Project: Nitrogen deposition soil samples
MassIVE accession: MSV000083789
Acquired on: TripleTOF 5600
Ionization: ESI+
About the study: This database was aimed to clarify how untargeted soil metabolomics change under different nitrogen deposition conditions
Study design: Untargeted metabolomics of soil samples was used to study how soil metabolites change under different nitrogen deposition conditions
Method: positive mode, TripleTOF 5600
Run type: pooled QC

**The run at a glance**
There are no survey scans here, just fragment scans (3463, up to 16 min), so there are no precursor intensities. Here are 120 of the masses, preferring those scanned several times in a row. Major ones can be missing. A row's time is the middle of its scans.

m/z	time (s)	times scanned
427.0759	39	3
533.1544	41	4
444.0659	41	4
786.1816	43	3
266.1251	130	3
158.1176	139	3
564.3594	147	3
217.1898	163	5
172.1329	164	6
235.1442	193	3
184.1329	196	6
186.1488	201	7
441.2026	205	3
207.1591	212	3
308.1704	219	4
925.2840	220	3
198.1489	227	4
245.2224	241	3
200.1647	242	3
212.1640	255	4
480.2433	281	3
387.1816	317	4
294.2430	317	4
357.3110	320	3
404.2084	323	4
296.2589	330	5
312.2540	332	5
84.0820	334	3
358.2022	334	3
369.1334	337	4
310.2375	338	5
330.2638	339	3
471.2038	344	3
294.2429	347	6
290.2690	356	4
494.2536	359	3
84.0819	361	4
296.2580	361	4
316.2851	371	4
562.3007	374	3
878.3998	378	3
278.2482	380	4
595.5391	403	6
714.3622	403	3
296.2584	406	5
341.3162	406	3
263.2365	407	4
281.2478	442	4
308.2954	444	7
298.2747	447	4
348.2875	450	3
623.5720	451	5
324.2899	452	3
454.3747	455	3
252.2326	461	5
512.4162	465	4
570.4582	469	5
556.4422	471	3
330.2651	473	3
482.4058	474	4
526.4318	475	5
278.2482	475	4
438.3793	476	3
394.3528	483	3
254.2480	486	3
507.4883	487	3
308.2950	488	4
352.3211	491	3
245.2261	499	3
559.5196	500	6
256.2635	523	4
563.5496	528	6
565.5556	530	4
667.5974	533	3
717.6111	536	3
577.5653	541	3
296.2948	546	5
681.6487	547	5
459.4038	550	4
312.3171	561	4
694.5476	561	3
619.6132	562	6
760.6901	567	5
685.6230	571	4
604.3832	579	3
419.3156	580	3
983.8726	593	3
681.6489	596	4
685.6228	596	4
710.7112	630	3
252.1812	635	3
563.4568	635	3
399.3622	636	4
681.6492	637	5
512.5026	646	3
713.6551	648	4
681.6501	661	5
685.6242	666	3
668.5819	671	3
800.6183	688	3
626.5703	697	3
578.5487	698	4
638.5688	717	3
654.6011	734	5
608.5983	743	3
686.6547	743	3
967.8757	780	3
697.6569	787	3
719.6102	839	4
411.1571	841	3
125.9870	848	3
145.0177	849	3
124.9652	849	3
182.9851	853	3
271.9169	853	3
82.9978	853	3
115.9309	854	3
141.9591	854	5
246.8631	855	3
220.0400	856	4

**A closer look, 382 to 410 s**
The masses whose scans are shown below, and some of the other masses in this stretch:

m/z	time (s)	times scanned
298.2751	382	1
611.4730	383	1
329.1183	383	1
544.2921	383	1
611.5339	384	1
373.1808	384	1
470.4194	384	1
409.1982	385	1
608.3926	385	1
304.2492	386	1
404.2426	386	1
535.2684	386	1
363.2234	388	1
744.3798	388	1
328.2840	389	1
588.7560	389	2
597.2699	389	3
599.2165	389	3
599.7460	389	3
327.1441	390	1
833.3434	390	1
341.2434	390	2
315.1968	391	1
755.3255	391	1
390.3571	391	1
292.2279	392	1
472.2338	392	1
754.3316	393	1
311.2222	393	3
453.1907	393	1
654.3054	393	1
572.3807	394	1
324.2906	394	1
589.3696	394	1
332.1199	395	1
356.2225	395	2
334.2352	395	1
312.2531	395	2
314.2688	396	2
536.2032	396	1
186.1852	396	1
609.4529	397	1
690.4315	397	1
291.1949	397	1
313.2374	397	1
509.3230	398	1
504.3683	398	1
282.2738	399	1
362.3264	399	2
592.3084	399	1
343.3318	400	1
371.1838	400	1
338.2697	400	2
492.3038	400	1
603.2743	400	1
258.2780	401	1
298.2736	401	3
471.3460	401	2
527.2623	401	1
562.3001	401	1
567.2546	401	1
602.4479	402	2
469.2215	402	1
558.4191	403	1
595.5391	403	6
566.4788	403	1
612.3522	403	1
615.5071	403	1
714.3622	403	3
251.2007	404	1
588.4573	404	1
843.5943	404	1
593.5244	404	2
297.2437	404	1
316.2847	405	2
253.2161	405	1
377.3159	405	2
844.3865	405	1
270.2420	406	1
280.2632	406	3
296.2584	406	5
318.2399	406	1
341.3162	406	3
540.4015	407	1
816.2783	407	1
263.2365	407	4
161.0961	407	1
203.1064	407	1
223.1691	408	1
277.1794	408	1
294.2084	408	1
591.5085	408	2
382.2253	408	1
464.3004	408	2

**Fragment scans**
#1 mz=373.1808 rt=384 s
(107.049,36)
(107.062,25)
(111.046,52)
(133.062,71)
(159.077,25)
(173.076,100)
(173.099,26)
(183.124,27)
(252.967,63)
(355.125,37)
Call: By mass alone: 111.046 C6H7O2+.

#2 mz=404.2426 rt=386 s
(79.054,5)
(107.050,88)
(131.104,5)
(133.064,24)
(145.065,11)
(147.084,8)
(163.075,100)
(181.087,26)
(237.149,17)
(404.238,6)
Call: The ion is C23H34NO5+. Estimated probability 0.98.
Fragment ions: 79.054 C6H7+; 107.050 C7H7O+; 133.064 C9H9O+; 145.065 C10H9O+; 163.075 C10H11O2+; 181.087 C10H13O3+; 237.149 C14H21O3+ (loss of C9H13NO2)

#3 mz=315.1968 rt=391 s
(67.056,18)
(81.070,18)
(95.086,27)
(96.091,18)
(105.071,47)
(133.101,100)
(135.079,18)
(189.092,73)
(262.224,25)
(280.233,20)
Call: The ion is C20H27O3+. Estimated probability 0.90.
Fragment ions: 81.070 C6H9+; 95.086 C7H11+; 105.071 C8H9+; 133.101 C10H13+ (loss of C10H14O3); 189.092 C12H13O2+ (loss of C8H14O)

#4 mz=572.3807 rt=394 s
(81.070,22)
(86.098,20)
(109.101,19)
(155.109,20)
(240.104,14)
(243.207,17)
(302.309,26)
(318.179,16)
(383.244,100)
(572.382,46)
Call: By mass alone: 109.101 C8H13+, 86.098 C5H12N+, 81.070 C6H9+.

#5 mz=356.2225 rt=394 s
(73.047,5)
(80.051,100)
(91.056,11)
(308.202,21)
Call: The ion is C22H30NO3+. This scan alone may not settle the call. Some main peaks are unassigned, so the spectrum may be mixed.

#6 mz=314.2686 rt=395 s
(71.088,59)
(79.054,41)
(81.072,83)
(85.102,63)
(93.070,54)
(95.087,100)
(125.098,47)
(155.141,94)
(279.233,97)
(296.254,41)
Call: The ion is C18H36NO3+.

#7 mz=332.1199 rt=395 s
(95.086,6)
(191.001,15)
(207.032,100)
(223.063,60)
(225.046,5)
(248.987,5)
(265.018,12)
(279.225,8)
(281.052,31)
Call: Likely siloxane background ion. Estimated probability 0.95.

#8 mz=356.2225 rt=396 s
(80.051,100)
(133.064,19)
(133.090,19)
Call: The ion is C22H30NO3+. Estimated probability 0.93.
Fragment ions: 80.051 C5H6N+; 133.064 C9H9O+

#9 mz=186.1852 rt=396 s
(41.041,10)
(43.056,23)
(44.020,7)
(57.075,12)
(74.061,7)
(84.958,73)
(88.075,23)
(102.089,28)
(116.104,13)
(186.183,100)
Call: By mass alone: 88.075 C4H10NO+, 74.061 C3H8NO+.

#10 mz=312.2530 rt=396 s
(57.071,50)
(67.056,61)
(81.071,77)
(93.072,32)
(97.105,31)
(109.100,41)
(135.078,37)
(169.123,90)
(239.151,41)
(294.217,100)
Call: Ion formula probably C18H34NO3+.

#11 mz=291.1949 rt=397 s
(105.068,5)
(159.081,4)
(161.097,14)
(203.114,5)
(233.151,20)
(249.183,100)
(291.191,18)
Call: The ion is C18H27O3+. Estimated probability 0.98.
Fragment ions: 159.081 C11H11O+ (loss of C7H16O2); 161.097 C11H13O+ (loss of C7H14O2); 249.183 C16H25O2+ (loss of C2H2O)

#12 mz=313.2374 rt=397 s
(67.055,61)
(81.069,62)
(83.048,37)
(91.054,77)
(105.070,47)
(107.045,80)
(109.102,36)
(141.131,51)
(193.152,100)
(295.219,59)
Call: Likely formula C18H32O4 ([M+H]+, ion C18H33O4+). Some main peaks are unassigned, so the spectrum may be mixed.

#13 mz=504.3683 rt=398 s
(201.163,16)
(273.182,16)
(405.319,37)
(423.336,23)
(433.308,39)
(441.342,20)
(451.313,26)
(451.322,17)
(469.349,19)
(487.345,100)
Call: Ion formula probably C30H50NO5+. Estimated probability 0.87.
Fragment ions: 201.163 C15H21+; 433.308 C30H41O2+; 451.322 C30H43O3+ (loss of 2 H2O + NH3); 487.345 C30H47O5+ (loss of NH3)

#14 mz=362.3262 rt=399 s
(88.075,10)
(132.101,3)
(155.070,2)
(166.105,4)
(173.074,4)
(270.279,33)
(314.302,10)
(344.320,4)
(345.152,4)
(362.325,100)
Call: The ion is C20H44NO4+. This scan alone may not settle the call. Estimated probability 0.97.
Fragment ions: 88.075 C4H10NO+; 132.101 C6H14NO2+; 270.279 C17H36NO+ (loss of C3H8O3); 362.325 C20H44NO4+ (precursor)

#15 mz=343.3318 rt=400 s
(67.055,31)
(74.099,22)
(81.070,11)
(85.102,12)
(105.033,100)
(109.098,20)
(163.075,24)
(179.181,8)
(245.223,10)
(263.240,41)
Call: Ion formula probably C20H43N2O2+.

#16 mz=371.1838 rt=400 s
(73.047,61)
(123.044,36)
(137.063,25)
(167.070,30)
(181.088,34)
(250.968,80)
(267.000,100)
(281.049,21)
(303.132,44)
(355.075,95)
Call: Likely siloxane background ion. Estimated probability 0.95.

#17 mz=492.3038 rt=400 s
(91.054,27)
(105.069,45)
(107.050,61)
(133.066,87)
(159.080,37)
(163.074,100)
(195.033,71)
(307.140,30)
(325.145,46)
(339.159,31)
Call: By mass alone: 107.050 C7H7O+.

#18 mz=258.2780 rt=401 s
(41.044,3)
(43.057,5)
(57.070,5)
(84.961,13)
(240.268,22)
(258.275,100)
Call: Neutral losses: H2O to 240.268. By mass alone: 57.070 C4H9+.

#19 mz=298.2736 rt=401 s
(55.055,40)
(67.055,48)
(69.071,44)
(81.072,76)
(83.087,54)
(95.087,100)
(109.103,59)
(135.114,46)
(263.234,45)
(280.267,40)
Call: The ion is C18H36NO2+. This scan alone may not settle the call.

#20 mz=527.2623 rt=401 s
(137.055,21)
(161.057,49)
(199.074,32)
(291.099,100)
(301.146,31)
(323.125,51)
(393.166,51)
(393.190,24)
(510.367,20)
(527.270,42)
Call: Ion formula probably C30H39O8+. This scan alone may not settle the call.

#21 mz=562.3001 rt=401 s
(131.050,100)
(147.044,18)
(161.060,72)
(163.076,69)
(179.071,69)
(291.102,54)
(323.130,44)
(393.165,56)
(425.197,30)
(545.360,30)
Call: [M+NH4]+ of C30H40O9; a weak lead is COc1cc(C(O)C(COC(=O)CC(C)C)Oc2ccc(C=CCOC(=O)CC(C)C)cc2OC)ccc1O or something close to it. Estimated probability 0.51.
Ranked candidates for C30H40O9 [M+NH4]+: COc1cc(C(O)C(COC(=O)CC(C)C)Oc2ccc(C=CCOC(=O)CC(C)C)cc2OC)ccc1O: 0.41; not listed: 0.59
Fragment ions: 131.050 C9H7O+; 147.044 C9H7O2+; 161.060 C10H9O2+; 163.076 C10H11O2+; 179.071 C10H11O3+; 291.102 C19H15O3+

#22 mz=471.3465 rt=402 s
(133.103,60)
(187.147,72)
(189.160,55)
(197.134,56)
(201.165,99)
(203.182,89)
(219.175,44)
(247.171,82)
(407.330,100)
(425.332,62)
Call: The ion is C30H47O4+. Estimated probability 1.00. Class: Prenol lipids.
Fragment ions: 133.103 C10H13+; 187.147 C14H19+; 197.134 C15H17+; 201.165 C15H21+; 219.175 C15H23O+; 247.171 C16H23O2+; 407.330 C29H43O+ (loss of CH2O2 + H2O)

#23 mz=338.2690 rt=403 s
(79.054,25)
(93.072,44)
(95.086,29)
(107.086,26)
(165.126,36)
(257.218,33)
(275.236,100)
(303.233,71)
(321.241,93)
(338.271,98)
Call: The ion is C20H36NO3+. Estimated probability 1.00.
Ranked candidates for C20H32O3 [M+NH4]+: CC1=CC(=O)CC2C1(C)CCC(C)C2(C)CCC(C)CC(=O)O: 0.12; not listed: 0.88
Fragment ions: 79.054 C6H7+; 95.086 C7H11+; 107.086 C8H11+; 275.236 C19H31O+ (loss of CH5NO2); 303.233 C20H31O2+ (loss of H2O + NH3); 321.241 C20H33O3+ (loss of NH3); 338.271 C20H36NO3+ (precursor)

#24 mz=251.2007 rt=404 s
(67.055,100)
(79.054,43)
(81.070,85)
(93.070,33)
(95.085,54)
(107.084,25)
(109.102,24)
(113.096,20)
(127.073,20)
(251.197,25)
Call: The ion is C16H27O2+. Estimated probability 1.00. Class: Fatty Acyls.
Fragment ions: 67.055 C5H7+ (loss of C11H20O2); 79.054 C6H7+ (loss of C10H20O2); 81.070 C6H9+ (loss of C10H18O2); 93.070 C7H9+ (loss of C9H18O2); 95.085 C7H11+ (loss of C9H16O2); 109.102 C8H13+ (loss of C8H14O2); 113.096 C7H13O+ (loss of C9H14O)

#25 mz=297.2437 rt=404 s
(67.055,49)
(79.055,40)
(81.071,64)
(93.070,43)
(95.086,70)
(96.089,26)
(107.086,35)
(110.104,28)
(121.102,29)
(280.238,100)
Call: The ion is C18H33O3+. Estimated probability 0.98.
Fragment ions: 67.055 C5H7+; 79.055 C6H7+; 81.071 C6H9+; 93.070 C7H9+; 95.086 C7H11+; 107.086 C8H11+ (loss of C10H22O3); 121.102 C9H13+ (loss of C9H20O3)

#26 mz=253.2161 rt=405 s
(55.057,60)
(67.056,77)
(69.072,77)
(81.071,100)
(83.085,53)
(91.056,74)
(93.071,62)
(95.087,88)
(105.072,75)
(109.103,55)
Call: The ion is C16H29O2+. This scan alone may not settle the call. Some main peaks are unassigned, so the spectrum may be mixed.

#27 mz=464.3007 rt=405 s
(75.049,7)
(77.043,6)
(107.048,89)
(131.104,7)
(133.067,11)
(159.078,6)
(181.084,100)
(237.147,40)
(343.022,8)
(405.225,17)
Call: The ion is C26H42NO6+. This scan alone may not settle the call. Estimated probability 0.93.
Fragment ions: 107.048 C7H7O+; 237.147 C14H21O3+; 405.225 C23H33O6+ (loss of C3H9N)

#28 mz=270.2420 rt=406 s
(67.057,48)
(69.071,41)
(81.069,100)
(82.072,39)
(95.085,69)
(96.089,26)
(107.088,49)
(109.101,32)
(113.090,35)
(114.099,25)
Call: The ion is C16H32NO2+. Some main peaks are unassigned, so the spectrum may be mixed.

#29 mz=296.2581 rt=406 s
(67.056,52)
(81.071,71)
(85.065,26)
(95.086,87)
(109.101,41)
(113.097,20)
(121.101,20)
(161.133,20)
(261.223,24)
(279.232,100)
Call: The ion is C18H34NO2+. Estimated probability 0.98.
Fragment ions: 67.056 C5H7+; 81.071 C6H9+; 85.065 C5H9O+; 95.086 C7H11+; 109.101 C8H13+ (loss of C10H21NO2); 113.097 C7H13O+ (loss of C11H21NO); 121.101 C9H13+ (loss of C9H21NO2); 161.133 C12H17+; 261.223 C18H29O+ (loss of H2O + NH3); 279.232 C18H31O2+ (loss of NH3)

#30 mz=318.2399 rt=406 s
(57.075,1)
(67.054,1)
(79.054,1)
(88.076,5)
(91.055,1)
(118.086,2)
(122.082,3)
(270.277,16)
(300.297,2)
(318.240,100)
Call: The ion is C18H33NNaO2+. Another ion of the same compound would help confirm this.

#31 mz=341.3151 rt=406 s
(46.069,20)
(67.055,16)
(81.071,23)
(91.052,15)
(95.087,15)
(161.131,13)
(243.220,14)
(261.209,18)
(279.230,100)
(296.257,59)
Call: Neutral losses: C2H7N to 296.257. By mass alone: 95.087 C7H11+, 81.071 C6H9+, 67.055 C5H7+. Tentative formulas, best first: C20H41N2O2+ 0.16.

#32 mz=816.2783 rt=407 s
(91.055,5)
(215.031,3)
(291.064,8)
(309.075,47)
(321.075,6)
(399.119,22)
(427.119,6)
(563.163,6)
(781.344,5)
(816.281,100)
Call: [M+NH4]+ of C50H38O10; best candidate, uncertain: O=C(Cc1ccccc1)Oc1c(OC(=O)Cc2ccccc2)c(-c2ccc(O)cc2)c(OC(=O)Cc2ccccc2)c(OC(=O)Cc2ccccc2)c1-c1ccc(O)cc1. Estimated probability 0.51.
Ranked candidates for C50H38O10 [M+NH4]+: O=C(Cc1ccccc1)Oc1c(OC(=O)Cc2ccccc2)c(-c2ccc(O)cc2)c(OC(=O)Cc2ccccc2)c(OC(=O)Cc2ccccc2)c1-c1ccc(O)cc1: 0.51; not listed: 0.49
Fragment ions: 91.055 C7H7+; 291.064 C18H11O4+; 309.075 C18H13O5+; 321.075 C19H13O5+; 427.119 C26H19O6+; 563.163 C41H23O3+; 816.281 C50H42NO10+ (precursor)

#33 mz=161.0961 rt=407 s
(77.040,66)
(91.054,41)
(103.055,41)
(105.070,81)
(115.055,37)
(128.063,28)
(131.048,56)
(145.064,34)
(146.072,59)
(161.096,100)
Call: The ion is C11H13O+. Estimated probability 1.00.
Fragment ions: 91.054 C7H7+ (loss of C4H6O); 103.055 C8H7+ (loss of C3H6O); 105.070 C8H9+ (loss of C3H4O); 115.055 C9H7+ (loss of C2H6O); 131.048 C9H7O+ (loss of C2H6); 145.064 C10H9O+ (loss of CH4); 161.096 C11H13O+ (precursor)

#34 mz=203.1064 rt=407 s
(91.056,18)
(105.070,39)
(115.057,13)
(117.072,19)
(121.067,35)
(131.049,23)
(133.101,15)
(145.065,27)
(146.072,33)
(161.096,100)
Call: The ion is C13H15O2+. Estimated probability 1.00.
Fragment ions: 105.070 C8H9+ (loss of C5H6O2); 131.049 C9H7O+ (loss of C4H8O); 133.101 C10H13+ (loss of C3H2O2); 145.065 C10H9O+ (loss of C3H6O); 161.096 C11H13O+ (loss of C2H2O)

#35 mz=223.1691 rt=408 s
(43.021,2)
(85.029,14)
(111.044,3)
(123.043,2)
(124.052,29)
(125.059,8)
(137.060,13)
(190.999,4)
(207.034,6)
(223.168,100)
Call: Likely formula C14H22O2 ([M+H]+, ion C14H23O2+). Estimated probability 0.99.
Fragment ions: 85.029 C4H5O2+ (loss of C10H18); 111.044 C6H7O2+ (loss of C8H16); 123.043 C7H7O2+ (loss of C7H16); 125.059 C7H9O2+ (loss of C7H14); 137.060 C8H9O2+ (loss of C6H14); 223.168 C14H23O2+ (precursor)

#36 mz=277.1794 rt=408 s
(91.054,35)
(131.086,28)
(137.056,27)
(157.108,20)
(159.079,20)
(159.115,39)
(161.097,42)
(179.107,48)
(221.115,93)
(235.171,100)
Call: Likely formula C17H24O3 ([M+H]+, ion C17H25O3+). This scan alone may not settle the call. Estimated probability 0.85.
Fragment ions: 91.054 C7H7+ (loss of C10H18O3); 131.086 C10H11+ (loss of C7H14O3); 161.097 C11H13O+ (loss of C6H12O2); 179.107 C11H15O2+ (loss of C6H10O); 235.171 C15H23O2+ (loss of C2H2O)

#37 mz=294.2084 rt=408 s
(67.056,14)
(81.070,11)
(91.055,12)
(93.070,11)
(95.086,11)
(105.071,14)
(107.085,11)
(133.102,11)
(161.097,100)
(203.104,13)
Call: The ion is C17H28NO3+. This scan alone may not settle the call. Estimated probability 0.92.
Fragment ions: 81.070 C6H9+; 91.055 C7H7+; 93.070 C7H9+; 95.086 C7H11+ (loss of C10H17NO3); 105.071 C8H9+ (loss of C9H19NO3); 107.085 C8H11+ (loss of C9H17NO3); 133.102 C10H13+ (loss of C7H15NO3); 161.097 C11H13O+ (loss of C6H15NO2)

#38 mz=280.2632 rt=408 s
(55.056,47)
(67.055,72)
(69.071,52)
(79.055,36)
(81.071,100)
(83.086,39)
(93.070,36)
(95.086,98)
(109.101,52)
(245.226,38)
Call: The ion is C18H34NO+. Estimated probability 1.00. Class: Fatty Acyls.
Fragment ions: 67.055 C5H7+; 69.071 C5H9+; 79.055 C6H7+; 81.071 C6H9+ (loss of C12H25NO); 83.086 C6H11+ (loss of C12H23NO); 93.070 C7H9+ (loss of C11H25NO); 95.086 C7H11+ (loss of C11H23NO); 109.101 C8H13+ (loss of C10H21NO); 245.226 C18H29+ (loss of H2O + NH3)

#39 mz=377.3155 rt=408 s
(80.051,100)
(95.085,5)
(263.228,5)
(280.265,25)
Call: The ion is C23H41N2O2+. Estimated probability 0.97.
Fragment ions: 80.051 C5H6N+; 95.085 C7H11+; 280.265 C18H34NO+ (loss of C5H7NO)

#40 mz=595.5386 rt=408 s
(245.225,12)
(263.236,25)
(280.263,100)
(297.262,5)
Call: Ion formula probably C36H71N2O4+. Estimated probability 0.65.
Fragment ions: 245.225 C18H29+; 263.236 C18H31O+; 280.263 C18H34NO+

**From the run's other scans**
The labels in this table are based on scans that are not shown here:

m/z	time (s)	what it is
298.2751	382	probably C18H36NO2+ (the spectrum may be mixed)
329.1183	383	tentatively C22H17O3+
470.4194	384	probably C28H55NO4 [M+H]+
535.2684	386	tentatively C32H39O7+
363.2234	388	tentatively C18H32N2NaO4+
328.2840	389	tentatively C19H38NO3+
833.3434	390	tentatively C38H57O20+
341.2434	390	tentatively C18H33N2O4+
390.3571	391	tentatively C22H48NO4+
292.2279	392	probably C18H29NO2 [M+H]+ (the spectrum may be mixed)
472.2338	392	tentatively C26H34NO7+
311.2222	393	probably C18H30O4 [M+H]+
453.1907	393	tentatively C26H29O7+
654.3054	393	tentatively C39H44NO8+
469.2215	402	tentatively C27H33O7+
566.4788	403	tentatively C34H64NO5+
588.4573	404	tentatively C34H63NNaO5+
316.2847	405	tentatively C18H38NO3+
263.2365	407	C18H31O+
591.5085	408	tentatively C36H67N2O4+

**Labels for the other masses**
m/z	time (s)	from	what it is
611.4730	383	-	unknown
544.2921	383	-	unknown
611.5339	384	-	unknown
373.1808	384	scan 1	unknown
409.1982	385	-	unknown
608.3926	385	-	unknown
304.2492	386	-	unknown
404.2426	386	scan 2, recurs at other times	C23H34NO5+ (perhaps background, or a peak's tail)
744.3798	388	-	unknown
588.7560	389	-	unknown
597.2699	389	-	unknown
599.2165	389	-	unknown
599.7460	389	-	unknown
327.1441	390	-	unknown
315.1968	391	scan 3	C20H27O3+
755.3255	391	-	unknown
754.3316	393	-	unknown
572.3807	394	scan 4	unknown
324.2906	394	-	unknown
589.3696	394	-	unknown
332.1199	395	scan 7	probably a siloxane background ion
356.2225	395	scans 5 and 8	probably C22H30NO3+ (the spectrum may be mixed)
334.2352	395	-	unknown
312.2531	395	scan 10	tentatively C18H34NO3+
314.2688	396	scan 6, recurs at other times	probably C18H36NO3+ (perhaps background, or a peak's tail)
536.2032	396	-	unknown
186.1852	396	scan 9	unknown
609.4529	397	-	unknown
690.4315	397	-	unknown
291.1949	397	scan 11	C18H27O3+
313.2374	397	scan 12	probably C18H32O4 [M+H]+ (the spectrum may be mixed)
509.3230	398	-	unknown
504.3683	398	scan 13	tentatively C30H50NO5+
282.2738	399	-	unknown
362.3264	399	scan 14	probably C20H44NO4+
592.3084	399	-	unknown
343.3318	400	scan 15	tentatively C20H43N2O2+
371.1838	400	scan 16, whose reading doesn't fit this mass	unknown
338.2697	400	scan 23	C20H36NO3+
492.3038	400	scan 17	unknown
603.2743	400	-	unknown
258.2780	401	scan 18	unknown
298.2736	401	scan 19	probably C18H36NO2+
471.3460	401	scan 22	C30H47O4+
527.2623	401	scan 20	tentatively C30H39O8+
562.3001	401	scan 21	tentatively COc1cc(C(O)C(COC(=O)CC(C)C)Oc2ccc(C=CCOC(=O)CC(C)C)cc2OC)ccc1O or an isomer, C30H40O9 [M+NH4]+
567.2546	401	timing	probably [M+Na]+ of the molecule that gives 562.3001 (C30H40O9)
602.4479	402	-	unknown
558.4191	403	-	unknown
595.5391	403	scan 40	tentatively C36H71N2O4+
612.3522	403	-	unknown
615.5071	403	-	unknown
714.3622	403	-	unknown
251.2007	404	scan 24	C16H27O2+
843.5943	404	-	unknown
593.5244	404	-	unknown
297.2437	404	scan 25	C18H33O3+
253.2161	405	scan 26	probably C16H29O2+ (the spectrum may be mixed)
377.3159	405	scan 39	C23H41N2O2+
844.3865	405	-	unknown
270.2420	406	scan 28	probably C16H32NO2+ (the spectrum may be mixed)
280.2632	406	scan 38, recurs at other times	C18H34NO+ (perhaps background, or a peak's tail)
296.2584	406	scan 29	C18H34NO2+
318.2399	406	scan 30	probably C18H33NNaO2+
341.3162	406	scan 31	unknown
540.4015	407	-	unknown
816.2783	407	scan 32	tentatively O=C(Cc1ccccc1)Oc1c(OC(=O)Cc2ccccc2)c(-c2ccc(O)cc2)c(OC(=O)Cc2ccccc2)c(OC(=O)Cc2ccccc2)c1-c1ccc(O)cc1, C50H38O10 [M+NH4]+
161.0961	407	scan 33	C11H13O+
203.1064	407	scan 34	C13H15O2+
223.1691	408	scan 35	probably C14H22O2 [M+H]+
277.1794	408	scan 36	probably C17H24O3 [M+H]+
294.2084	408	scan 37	probably C17H28NO3+
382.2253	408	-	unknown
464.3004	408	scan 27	probably C26H42NO6+

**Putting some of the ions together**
- At 401 s, 2 masses probably come from one molecule, tentatively COc1cc(C(O)C(COC(=O)CC(C)C)Oc2ccc(C=CCOC(=O)CC(C)C)cc2OC)ccc1O or an isomer (C30H40O9): 562.3001 [M+NH4]+ and 567.2546 [M+Na]+.